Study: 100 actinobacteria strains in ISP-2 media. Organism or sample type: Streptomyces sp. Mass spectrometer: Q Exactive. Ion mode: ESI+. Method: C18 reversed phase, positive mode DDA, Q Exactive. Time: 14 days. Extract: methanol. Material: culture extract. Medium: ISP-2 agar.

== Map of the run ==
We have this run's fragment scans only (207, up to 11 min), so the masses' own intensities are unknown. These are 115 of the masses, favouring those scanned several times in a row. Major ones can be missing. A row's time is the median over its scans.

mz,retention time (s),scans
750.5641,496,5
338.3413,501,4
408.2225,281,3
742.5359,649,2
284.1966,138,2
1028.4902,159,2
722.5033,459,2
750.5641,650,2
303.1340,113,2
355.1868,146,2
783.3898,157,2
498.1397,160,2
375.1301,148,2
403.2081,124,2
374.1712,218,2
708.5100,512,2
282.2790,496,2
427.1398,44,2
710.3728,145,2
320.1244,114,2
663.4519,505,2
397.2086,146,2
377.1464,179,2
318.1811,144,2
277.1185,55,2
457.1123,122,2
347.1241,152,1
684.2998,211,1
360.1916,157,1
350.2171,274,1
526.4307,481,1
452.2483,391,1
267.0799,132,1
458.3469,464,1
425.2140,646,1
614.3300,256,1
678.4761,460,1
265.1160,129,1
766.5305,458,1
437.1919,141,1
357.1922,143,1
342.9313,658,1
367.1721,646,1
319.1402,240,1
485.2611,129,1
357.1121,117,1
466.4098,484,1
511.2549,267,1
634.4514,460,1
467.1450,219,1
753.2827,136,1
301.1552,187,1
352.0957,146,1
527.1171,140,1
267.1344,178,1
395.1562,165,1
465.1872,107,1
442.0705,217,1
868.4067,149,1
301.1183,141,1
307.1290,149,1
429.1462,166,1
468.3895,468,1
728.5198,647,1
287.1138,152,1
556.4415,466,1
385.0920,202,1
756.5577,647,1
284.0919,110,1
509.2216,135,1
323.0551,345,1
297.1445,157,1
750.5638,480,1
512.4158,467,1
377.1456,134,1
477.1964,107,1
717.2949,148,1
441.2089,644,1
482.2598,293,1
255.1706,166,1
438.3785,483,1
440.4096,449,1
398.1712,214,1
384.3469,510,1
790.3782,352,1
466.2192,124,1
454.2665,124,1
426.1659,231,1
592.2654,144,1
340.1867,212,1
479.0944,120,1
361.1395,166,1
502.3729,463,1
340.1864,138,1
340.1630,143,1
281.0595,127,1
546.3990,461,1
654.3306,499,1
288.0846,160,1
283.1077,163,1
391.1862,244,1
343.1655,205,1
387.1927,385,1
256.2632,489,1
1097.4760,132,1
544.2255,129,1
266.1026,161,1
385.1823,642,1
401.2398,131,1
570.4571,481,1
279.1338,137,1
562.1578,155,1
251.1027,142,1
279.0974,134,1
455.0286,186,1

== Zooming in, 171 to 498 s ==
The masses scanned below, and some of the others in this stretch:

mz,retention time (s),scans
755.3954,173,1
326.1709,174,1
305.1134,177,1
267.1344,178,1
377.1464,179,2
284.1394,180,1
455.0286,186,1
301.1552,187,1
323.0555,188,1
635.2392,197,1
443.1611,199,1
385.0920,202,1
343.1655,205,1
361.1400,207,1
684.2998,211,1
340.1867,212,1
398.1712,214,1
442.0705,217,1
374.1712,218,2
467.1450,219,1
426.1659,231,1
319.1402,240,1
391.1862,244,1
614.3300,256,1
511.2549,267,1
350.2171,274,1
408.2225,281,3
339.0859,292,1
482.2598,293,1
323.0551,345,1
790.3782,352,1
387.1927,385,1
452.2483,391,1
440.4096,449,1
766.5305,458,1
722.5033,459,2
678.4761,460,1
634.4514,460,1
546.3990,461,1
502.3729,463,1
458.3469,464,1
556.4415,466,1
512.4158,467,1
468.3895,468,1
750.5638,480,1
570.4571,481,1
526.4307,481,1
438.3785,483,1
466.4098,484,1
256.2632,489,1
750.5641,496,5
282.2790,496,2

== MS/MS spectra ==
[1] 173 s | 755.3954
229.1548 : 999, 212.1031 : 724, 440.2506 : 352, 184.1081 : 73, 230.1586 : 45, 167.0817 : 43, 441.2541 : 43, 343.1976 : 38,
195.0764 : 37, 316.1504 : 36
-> C33H55N8O12+; most likely C33H54N8O12 as [M+H]+. No structure assigned. Confidence 0.94.
Peak formulas, by exact mass: 167.0817 C8H11N2O2+ | 184.1081 C8H14N3O2+ | 212.1031 C9H14N3O3+ | 229.1548 C11H21N2O3+

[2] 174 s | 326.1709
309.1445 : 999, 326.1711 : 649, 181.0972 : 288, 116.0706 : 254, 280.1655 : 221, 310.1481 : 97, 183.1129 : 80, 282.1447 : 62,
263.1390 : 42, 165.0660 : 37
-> C15H24N3O5+; most likely C15H23N3O5 as [M+H]+. No structure assigned. Confidence 0.76.
Peak formulas, by exact mass: 116.0706 C5H10NO2+ | 181.0972 C9H13N2O2+ loss of C6H11NO3 | 183.1129 C9H15N2O2+ loss of C6H9NO3 | 263.1390 C14H19N2O3+ loss of CH5NO2 | 280.1655 C14H22N3O3+ loss of CH2O2 | 282.1447 C13H20N3O4+ loss of C2H4O | 309.1445 C15H21N2O5+ loss of NH3 | 326.1711 C15H24N3O5+ (precursor)

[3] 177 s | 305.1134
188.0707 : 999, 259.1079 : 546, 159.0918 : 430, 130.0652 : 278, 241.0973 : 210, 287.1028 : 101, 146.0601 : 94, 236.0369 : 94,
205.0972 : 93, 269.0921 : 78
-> 2-(3-carboxypropanoylamino)-3-indol-3-ylpropanoic acid, C15H16N2O5, [M+H]+, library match (level 2). SMILES O=C(O)CCC(=O)NC(Cc1c[nH]c2ccccc12)C(=O)O Stereochemistry is not determined. Compound class: Organic acids and derivatives > Carboxylic acids and derivatives.
Peak formulas, by exact mass: 130.0652 C9H8N+ indolylmethyl (quinolinium) | 146.0601 C9H8NO+ loss of C6H9NO4 | 159.0918 C10H11N2+ tryptophan immonium | 188.0707 C11H10NO2+ (piece *C(Cc1c[nH]c2ccccc12)C(=O)O) | 205.0972 C11H13N2O2+ (piece *NC(Cc1c[nH]c2ccccc12)C(=O)O) | 241.0973 C14H13N2O2+ loss of CH2O2 + H2O | 259.1079 C14H15N2O3+ loss of CH2O2 | 269.0921 C15H13N2O3+ loss of 2 H2O | 287.1028 C15H15N2O4+ loss of H2O

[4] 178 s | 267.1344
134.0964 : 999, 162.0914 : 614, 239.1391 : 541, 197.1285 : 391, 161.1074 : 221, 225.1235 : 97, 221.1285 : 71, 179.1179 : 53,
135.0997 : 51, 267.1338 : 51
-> C13H19N2O4+; most likely C13H18N2O4 as [M+H]+. No structure assigned. Confidence 0.91. Class: Carboxylic acids and derivatives.
Possible structures for C13H18N2O4 [M+H]+ (probability): CC(=O)NC(CCCCn1cccc1C=O)C(=O)O (in silico), p=19% | none of these, p=81%
Peak formulas, by exact mass: 134.0964 C9H12N+ loss of C4H7NO4 | 161.1074 C10H13N2+ loss of C3H6O4 | 162.0914 C10H12NO+ loss of C3H7NO3 | 179.1179 C10H15N2O+ loss of C3H4O3 | 197.1285 C10H17N2O2+ loss of C3H2O2 | 221.1285 C12H17N2O2+ loss of CH2O2 | 225.1235 C11H17N2O3+ loss of C2H2O | 239.1391 C12H19N2O3+ loss of CO | 267.1338 C13H19N2O4+ (precursor)

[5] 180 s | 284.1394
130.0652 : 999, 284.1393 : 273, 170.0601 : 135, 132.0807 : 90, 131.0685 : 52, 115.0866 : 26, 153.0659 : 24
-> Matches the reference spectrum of cyclo(L-Trp-L-Pro). Formula C16H17N3O2, ion [M+H]+, structure C(c1c[nH]c2ccccc12)C1NC(=O)C2CCCN2C1=O. Belongs to Organic acids and derivatives / Carboxylic acids and derivatives.
Peak formulas, by exact mass: 115.0866 C5H11N2O+ loss of C11H7NO | 130.0652 C9H8N+ indolylmethyl (quinolinium) | 132.0807 C9H10N+ (piece *Cc1c[nH]c2ccccc12) | 153.0659 C7H9N2O2+ (piece *C1NC(=O)C2CCCN2C1=O) | 170.0601 C11H8NO+ loss of C5H10N2O | 284.1393 C16H18N3O2+ (precursor)

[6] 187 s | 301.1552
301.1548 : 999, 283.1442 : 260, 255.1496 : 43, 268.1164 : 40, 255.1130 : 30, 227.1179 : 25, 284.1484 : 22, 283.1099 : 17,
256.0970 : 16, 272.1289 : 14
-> C17H21N2O3+; most likely C17H20N2O3 as [M+H]+. No structure assigned. Confidence 0.81.
Peak formulas, by exact mass: 227.1179 C14H15N2O+ loss of C3H6O2 | 255.1130 C15H15N2O2+ loss of C2H6O | 255.1496 C16H19N2O+ loss of CH2O2 | 256.0970 C15H14NO3+ loss of C2H7N | 272.1289 C16H18NO3+ loss of CH3N | 283.1442 C17H19N2O2+ loss of H2O | 301.1548 C17H21N2O3+ (precursor)

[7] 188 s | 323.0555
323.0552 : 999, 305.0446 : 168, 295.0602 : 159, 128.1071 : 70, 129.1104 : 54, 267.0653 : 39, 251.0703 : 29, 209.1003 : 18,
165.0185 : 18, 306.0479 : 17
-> C18H11O6+; most likely C18H10O6 as [M+H]+. No structure assigned. Confidence 0.82.
Peak formulas, by exact mass: 165.0185 C8H5O4+ loss of C10H6O2 | 251.0703 C16H11O3+ loss of C2O3 | 267.0653 C16H11O4+ loss of C2O2 | 295.0602 C17H11O5+ loss of CO | 323.0552 C18H11O6+ (precursor)

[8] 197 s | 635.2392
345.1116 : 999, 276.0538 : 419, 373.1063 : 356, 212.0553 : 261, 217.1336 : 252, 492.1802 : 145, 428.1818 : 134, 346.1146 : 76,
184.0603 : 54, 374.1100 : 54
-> C29H39N4O10S+; most likely C29H38N4O10S as [M+H]+. No structure assigned. Confidence 0.94.
Peak formulas, by exact mass: 184.0603 C8H10NO4+ | 212.0553 C9H10NO5+ | 217.1336 C13H17N2O+ | 276.0538 C10H14NO6S+ | 373.1063 C15H21N2O7S+ | 428.1818 C22H26N3O6+ | 492.1802 C23H30N3O7S+ loss of C6H9NO3

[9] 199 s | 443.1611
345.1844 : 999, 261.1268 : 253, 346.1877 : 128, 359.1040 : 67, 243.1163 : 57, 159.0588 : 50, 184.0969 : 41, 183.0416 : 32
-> C16H32N2O8PS+; most likely C16H31N2O8PS as [M+H]+. No structure assigned. Confidence 0.93. Class: Carboxylic acids and derivatives.
Possible structures for C16H31N2O8PS [M+H]+ (probability): CCCCC(=O)SCCNC(=O)CCNC(=O)C(O)C(C)(C)COP(=O)(O)O (in silico), p=13% | CC(C)CC(=O)SCCNC(=O)CCNC(=O)C(O)C(C)(C)COP(=O)(O)O (in silico), p=6% | none of these, p=81%
Peak formulas, by exact mass: 159.0588 C6H11N2OS+ | 184.0969 C9H14NO3+ | 243.1163 C11H19N2O2S+ | 261.1268 C11H21N2O3S+ loss of C5H11O5P | 345.1844 C16H29N2O4S+ loss of H3PO4 | 359.1040 C11H24N2O7PS+ loss of C5H8O

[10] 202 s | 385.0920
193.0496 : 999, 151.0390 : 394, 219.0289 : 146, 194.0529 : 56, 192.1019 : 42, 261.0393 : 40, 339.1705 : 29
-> The ion is C20H17O8+. Confidence 1.00. Class: Benzene and substituted derivatives.
Peak formulas, by exact mass: 151.0390 C8H7O3+ | 193.0496 C10H9O4+ loss of C10H8O4 | 219.0289 C11H7O5+ loss of C9H10O3

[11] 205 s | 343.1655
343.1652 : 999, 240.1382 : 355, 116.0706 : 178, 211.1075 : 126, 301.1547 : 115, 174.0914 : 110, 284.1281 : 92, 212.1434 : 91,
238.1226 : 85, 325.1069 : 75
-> The ion is C19H23N2O4+. Confidence 0.94.
Peak formulas, by exact mass: 116.0706 C5H10NO2+ | 174.0914 C11H12NO+ loss of C8H11NO3 | 211.1075 C10H15N2O3+ loss of C9H8O | 212.1434 C15H18N+ loss of C4H5NO4 | 238.1226 C16H16NO+ loss of C3H7NO3 | 240.1382 C16H18NO+ loss of C3H5NO3 | 284.1281 C17H18NO3+ loss of C2H5NO | 301.1547 C17H21N2O3+ loss of C2H2O | 343.1652 C19H23N2O4+ (precursor)

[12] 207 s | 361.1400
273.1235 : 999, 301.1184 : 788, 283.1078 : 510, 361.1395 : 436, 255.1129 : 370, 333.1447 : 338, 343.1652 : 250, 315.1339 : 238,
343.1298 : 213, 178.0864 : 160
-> C18H21N2O6+; most likely C18H20N2O6 as [M+H]+. No structure assigned. Confidence 0.96.
Possible structures for C18H20N2O6 [M+H]+ (probability): CC1=C(CCC(=O)O)C(=Cc2[nH]c(C=O)c(C)c2CCC(=O)O)NC1=O (in silico), p=9% | Cc1c(-c2[nH]c(C=O)c(CCC(=O)O)c2C)[nH]c(C=O)c1CCC(=O)O (in silico), p=3% | Cc1c(C=O)[nH]c(-c2[nH]c(C=O)c(C)c2CCC(=O)O)c1CCC(=O)O (in silico), p=3% | none of these, p=85%
Peak formulas, by exact mass: 178.0864 C10H12NO2+ loss of C8H9NO4 | 255.1129 C15H15N2O2+ loss of C3H6O4 | 273.1235 C15H17N2O3+ loss of C3H4O3 | 283.1078 C16H15N2O3+ loss of C2H6O3 | 301.1184 C16H17N2O4+ loss of C2H4O2 | 315.1339 C17H19N2O4+ loss of CH2O2 | 333.1447 C17H21N2O5+ loss of CO | 343.1298 C18H19N2O5+ loss of H2O | 361.1395 C18H21N2O6+ (precursor)

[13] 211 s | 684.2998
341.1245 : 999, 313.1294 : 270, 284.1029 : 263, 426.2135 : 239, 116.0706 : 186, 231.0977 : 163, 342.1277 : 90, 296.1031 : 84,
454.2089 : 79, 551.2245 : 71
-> C32H42N7O10+; most likely C32H41N7O10 as [M+H]+. No structure assigned. Confidence 1.00. Class: Polypeptides.
Peak formulas, by exact mass: 116.0706 C5H10NO2+ | 284.1029 C15H14N3O3+ | 296.1031 C16H14N3O3+ | 551.2245 C27H31N6O7+ loss of C5H11NO3

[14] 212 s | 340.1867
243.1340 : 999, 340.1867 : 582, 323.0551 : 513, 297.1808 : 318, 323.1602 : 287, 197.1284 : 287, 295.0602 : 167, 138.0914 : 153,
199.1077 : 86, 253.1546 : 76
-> The ion is C16H26N3O5+. Confidence 0.95.
Peak formulas, by exact mass: 138.0914 C8H12NO+ | 197.1284 C10H17N2O2+ loss of C6H9NO3 | 199.1077 C9H15N2O3+ loss of C7H11NO2 | 243.1340 C11H19N2O4+ loss of C5H7NO | 253.1546 C13H21N2O3+ loss of C3H5NO2 | 297.1808 C15H25N2O4+ loss of HNCO | 323.1602 C16H23N2O5+ loss of NH3 | 340.1867 C16H26N3O5+ (precursor)

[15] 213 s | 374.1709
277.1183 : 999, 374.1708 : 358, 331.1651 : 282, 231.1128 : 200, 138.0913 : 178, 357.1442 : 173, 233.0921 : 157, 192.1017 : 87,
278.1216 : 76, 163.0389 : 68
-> C19H24N3O5+; most likely C19H23N3O5 as [M+H]+. No structure assigned. Confidence 0.83.
Peak formulas, by exact mass: 138.0913 C8H12NO+ | 163.0389 C9H7O3+ | 192.1017 C11H14NO2+ loss of C8H10N2O3 | 231.1128 C13H15N2O2+ loss of C6H9NO3 | 233.0921 C12H13N2O3+ loss of C7H11NO2 | 277.1183 C14H17N2O4+ loss of C5H7NO | 331.1651 C18H23N2O4+ loss of HNCO | 357.1442 C19H21N2O5+ loss of NH3 | 374.1708 C19H24N3O5+ (precursor)

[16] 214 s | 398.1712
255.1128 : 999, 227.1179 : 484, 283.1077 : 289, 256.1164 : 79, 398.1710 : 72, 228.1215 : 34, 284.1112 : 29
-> C21H24N3O5+; most likely C21H23N3O5 as [M+H]+. No structure assigned. Confidence 0.94. Class: Carboxylic acids and derivatives.
Peak formulas, by exact mass: 227.1179 C14H15N2O+ loss of C7H9NO4 | 255.1128 C15H15N2O2+ loss of C6H9NO3 | 283.1077 C16H15N2O3+ loss of C5H9NO2 | 398.1710 C21H24N3O5+ (precursor)

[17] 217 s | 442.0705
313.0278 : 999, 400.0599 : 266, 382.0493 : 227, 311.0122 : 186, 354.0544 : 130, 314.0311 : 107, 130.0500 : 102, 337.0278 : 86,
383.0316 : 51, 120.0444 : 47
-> Neutral losses: C2H2O to 400.0599, C2H4O2 to 382.0493, C5H7NO3 to 313.0278. Formula candidates: C20H16N3O7S+, score 0.64. If right, neutral C20H15N3O7S, [M+H]+. If C20H16N3O7S+: fragments: 400.0599 C18H14N3O6S+, 383.0316 C18H11N2O6S+, 382.0493 C18H12N3O5S+, 354.0544 C17H12N3O4S+, 337.0278 C17H9N2O4S+, 313.0278 C15H9N2O4S+, 130.0500 C5H8NO3+, 120.0444 C7H6NO+.

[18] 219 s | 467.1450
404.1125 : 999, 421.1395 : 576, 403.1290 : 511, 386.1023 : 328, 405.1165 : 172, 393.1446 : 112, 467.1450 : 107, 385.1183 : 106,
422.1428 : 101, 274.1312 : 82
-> Tentative composition C24H23N2O8+. Confidence 0.57.
Peak formulas, by exact mass: 385.1183 C23H17N2O4+ | 386.1023 C23H16NO5+ | 393.1446 C22H21N2O5+ loss of C2H2O3 | 403.1290 C23H19N2O5+ loss of CH2O2 + H2O | 404.1125 C23H18NO6+ loss of CH5NO2 | 421.1395 C23H21N2O6+ loss of CH2O2 | 467.1450 C24H23N2O8+ (precursor)

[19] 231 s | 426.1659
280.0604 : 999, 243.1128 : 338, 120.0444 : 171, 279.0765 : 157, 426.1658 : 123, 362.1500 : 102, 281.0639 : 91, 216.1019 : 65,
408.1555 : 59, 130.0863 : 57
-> Tentative composition C22H24N3O6+. Confidence 0.85.
Peak formulas, by exact mass: 120.0444 C7H6NO+ | 130.0863 C6H12NO2+ | 216.1019 C13H14NO2+ | 243.1128 C14H15N2O2+ loss of C8H9NO4 | 279.0765 C16H11N2O3+ loss of C6H13NO3 | 280.0604 C16H10NO4+ loss of C6H14N2O2 | 362.1500 C21H20N3O3+ loss of CH2O2 + H2O | 408.1555 C22H22N3O5+ loss of H2O | 426.1658 C22H24N3O6+ (precursor)

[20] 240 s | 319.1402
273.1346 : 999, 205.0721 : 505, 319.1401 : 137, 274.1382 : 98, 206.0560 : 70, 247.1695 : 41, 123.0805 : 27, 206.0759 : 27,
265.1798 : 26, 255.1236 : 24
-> C15H19N4O4+; most likely C15H18N4O4 as [M+H]+. No structure assigned. Confidence 0.97. Class: Carboxylic acids and derivatives.
Possible structures for C15H18N4O4 [M+H]+ (probability): CCC(C)C(NC(=O)c1ccc2nc(C)[nH]c(=O)c2n1)C(=O)O (in silico), p=15% | none of these, p=85%
Peak formulas, by exact mass: 205.0721 C9H9N4O2+ loss of C6H10O2 | 206.0560 C9H8N3O3+ loss of C6H11NO | 273.1346 C14H17N4O2+ loss of CH2O2 | 319.1401 C15H19N4O4+ (precursor)

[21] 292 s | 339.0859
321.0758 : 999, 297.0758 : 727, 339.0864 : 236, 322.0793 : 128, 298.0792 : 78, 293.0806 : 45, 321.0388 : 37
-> [M+H]+, C19H14O6, CC1(O)CC(=O)c2c(cc(O)c3c2C(=O)c2cccc(O)c2C3=O)C1, Rabelomycin [level 2] Isomers are not excluded. Belongs to Phenylpropanoids and polyketides / Angucyclines.
Peak formulas, by exact mass: 293.0806 C18H13O4+ loss of CH2O2 | 297.0758 C17H13O5+ loss of C2H2O | 321.0758 C19H13O5+ loss of H2O | 339.0864 C19H15O6+ (precursor)

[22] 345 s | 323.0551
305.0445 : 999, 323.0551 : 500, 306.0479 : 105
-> Tentative composition C18H11O6+. Confidence 0.89.

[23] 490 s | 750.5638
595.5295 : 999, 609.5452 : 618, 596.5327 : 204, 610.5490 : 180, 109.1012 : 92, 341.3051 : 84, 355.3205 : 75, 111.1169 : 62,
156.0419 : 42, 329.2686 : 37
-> Tentative composition C40H81NO9P+. Confidence 0.74. Class: Glycerophospholipids.
Peak formulas, by exact mass: 109.1012 C8H13+ | 111.1169 C8H15+ | 156.0419 C3H11NO4P+ | 341.3051 C21H41O3+ | 355.3205 C22H43O3+ | 595.5295 C37H71O5+ loss of C3H10NO4P | 609.5452 C38H73O5+ loss of C2H8NO4P

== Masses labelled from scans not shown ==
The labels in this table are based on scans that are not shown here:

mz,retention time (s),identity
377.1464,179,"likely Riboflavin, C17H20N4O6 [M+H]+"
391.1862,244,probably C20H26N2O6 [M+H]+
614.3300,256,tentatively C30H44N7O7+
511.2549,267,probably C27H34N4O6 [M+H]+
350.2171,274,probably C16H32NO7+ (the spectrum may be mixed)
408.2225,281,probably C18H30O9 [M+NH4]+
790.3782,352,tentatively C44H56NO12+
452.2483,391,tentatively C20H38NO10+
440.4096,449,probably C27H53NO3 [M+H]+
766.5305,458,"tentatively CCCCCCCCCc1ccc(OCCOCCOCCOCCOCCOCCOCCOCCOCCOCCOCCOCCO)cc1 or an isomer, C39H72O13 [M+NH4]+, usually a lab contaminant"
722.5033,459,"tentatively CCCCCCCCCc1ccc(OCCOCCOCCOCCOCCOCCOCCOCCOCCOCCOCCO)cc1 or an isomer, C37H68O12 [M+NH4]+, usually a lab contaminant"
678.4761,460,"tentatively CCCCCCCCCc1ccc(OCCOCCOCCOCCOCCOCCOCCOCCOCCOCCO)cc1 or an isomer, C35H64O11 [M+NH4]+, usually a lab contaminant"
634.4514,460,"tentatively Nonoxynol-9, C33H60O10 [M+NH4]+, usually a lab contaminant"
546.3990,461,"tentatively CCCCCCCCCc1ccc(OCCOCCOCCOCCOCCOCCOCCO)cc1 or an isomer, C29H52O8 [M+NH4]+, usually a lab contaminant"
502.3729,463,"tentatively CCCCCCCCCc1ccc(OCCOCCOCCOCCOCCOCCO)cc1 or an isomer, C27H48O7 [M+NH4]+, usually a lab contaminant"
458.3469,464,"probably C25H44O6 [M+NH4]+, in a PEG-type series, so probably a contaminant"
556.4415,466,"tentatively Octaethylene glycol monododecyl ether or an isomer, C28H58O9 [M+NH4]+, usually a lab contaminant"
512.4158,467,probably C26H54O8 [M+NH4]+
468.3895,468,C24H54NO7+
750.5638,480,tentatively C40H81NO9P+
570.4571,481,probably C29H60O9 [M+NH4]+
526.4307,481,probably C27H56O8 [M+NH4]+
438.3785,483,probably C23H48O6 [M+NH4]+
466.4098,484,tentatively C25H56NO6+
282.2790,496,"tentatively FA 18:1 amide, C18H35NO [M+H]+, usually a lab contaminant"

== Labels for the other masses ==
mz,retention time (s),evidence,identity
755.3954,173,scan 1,probably C33H54N8O12 [M+H]+
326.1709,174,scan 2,probably C15H23N3O5 [M+H]+
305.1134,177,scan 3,"putatively 2-(3-carboxypropanoylamino)-3-indol-3-ylpropanoic acid, C15H16N2O5 [M+H]+"
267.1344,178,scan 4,probably C13H18N2O4 [M+H]+
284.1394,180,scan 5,"putatively cyclo(L-Trp-L-Pro), C16H17N3O2 [M+H]+"
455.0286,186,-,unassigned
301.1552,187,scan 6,probably C17H20N2O3 [M+H]+
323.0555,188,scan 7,probably C18H10O6 [M+H]+
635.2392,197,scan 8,probably C29H38N4O10S [M+H]+
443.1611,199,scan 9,probably C16H31N2O8PS [M+H]+
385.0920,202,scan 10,C20H17O8+
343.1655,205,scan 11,C19H23N2O4+
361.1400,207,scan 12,probably C18H20N2O6 [M+H]+
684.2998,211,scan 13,probably C32H41N7O10 [M+H]+
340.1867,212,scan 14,C16H26N3O5+
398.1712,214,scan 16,probably C21H23N3O5 [M+H]+
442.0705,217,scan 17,unassigned
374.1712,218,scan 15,probably C19H23N3O5 [M+H]+
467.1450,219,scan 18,tentatively C24H23N2O8+
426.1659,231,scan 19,tentatively C22H24N3O6+
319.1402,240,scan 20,probably C15H18N4O4 [M+H]+
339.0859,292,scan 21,"putatively Rabelomycin, C19H14O6 [M+H]+"
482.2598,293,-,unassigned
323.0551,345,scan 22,tentatively C18H11O6+
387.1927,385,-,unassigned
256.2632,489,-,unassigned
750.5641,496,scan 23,tentatively C40H81NO9P+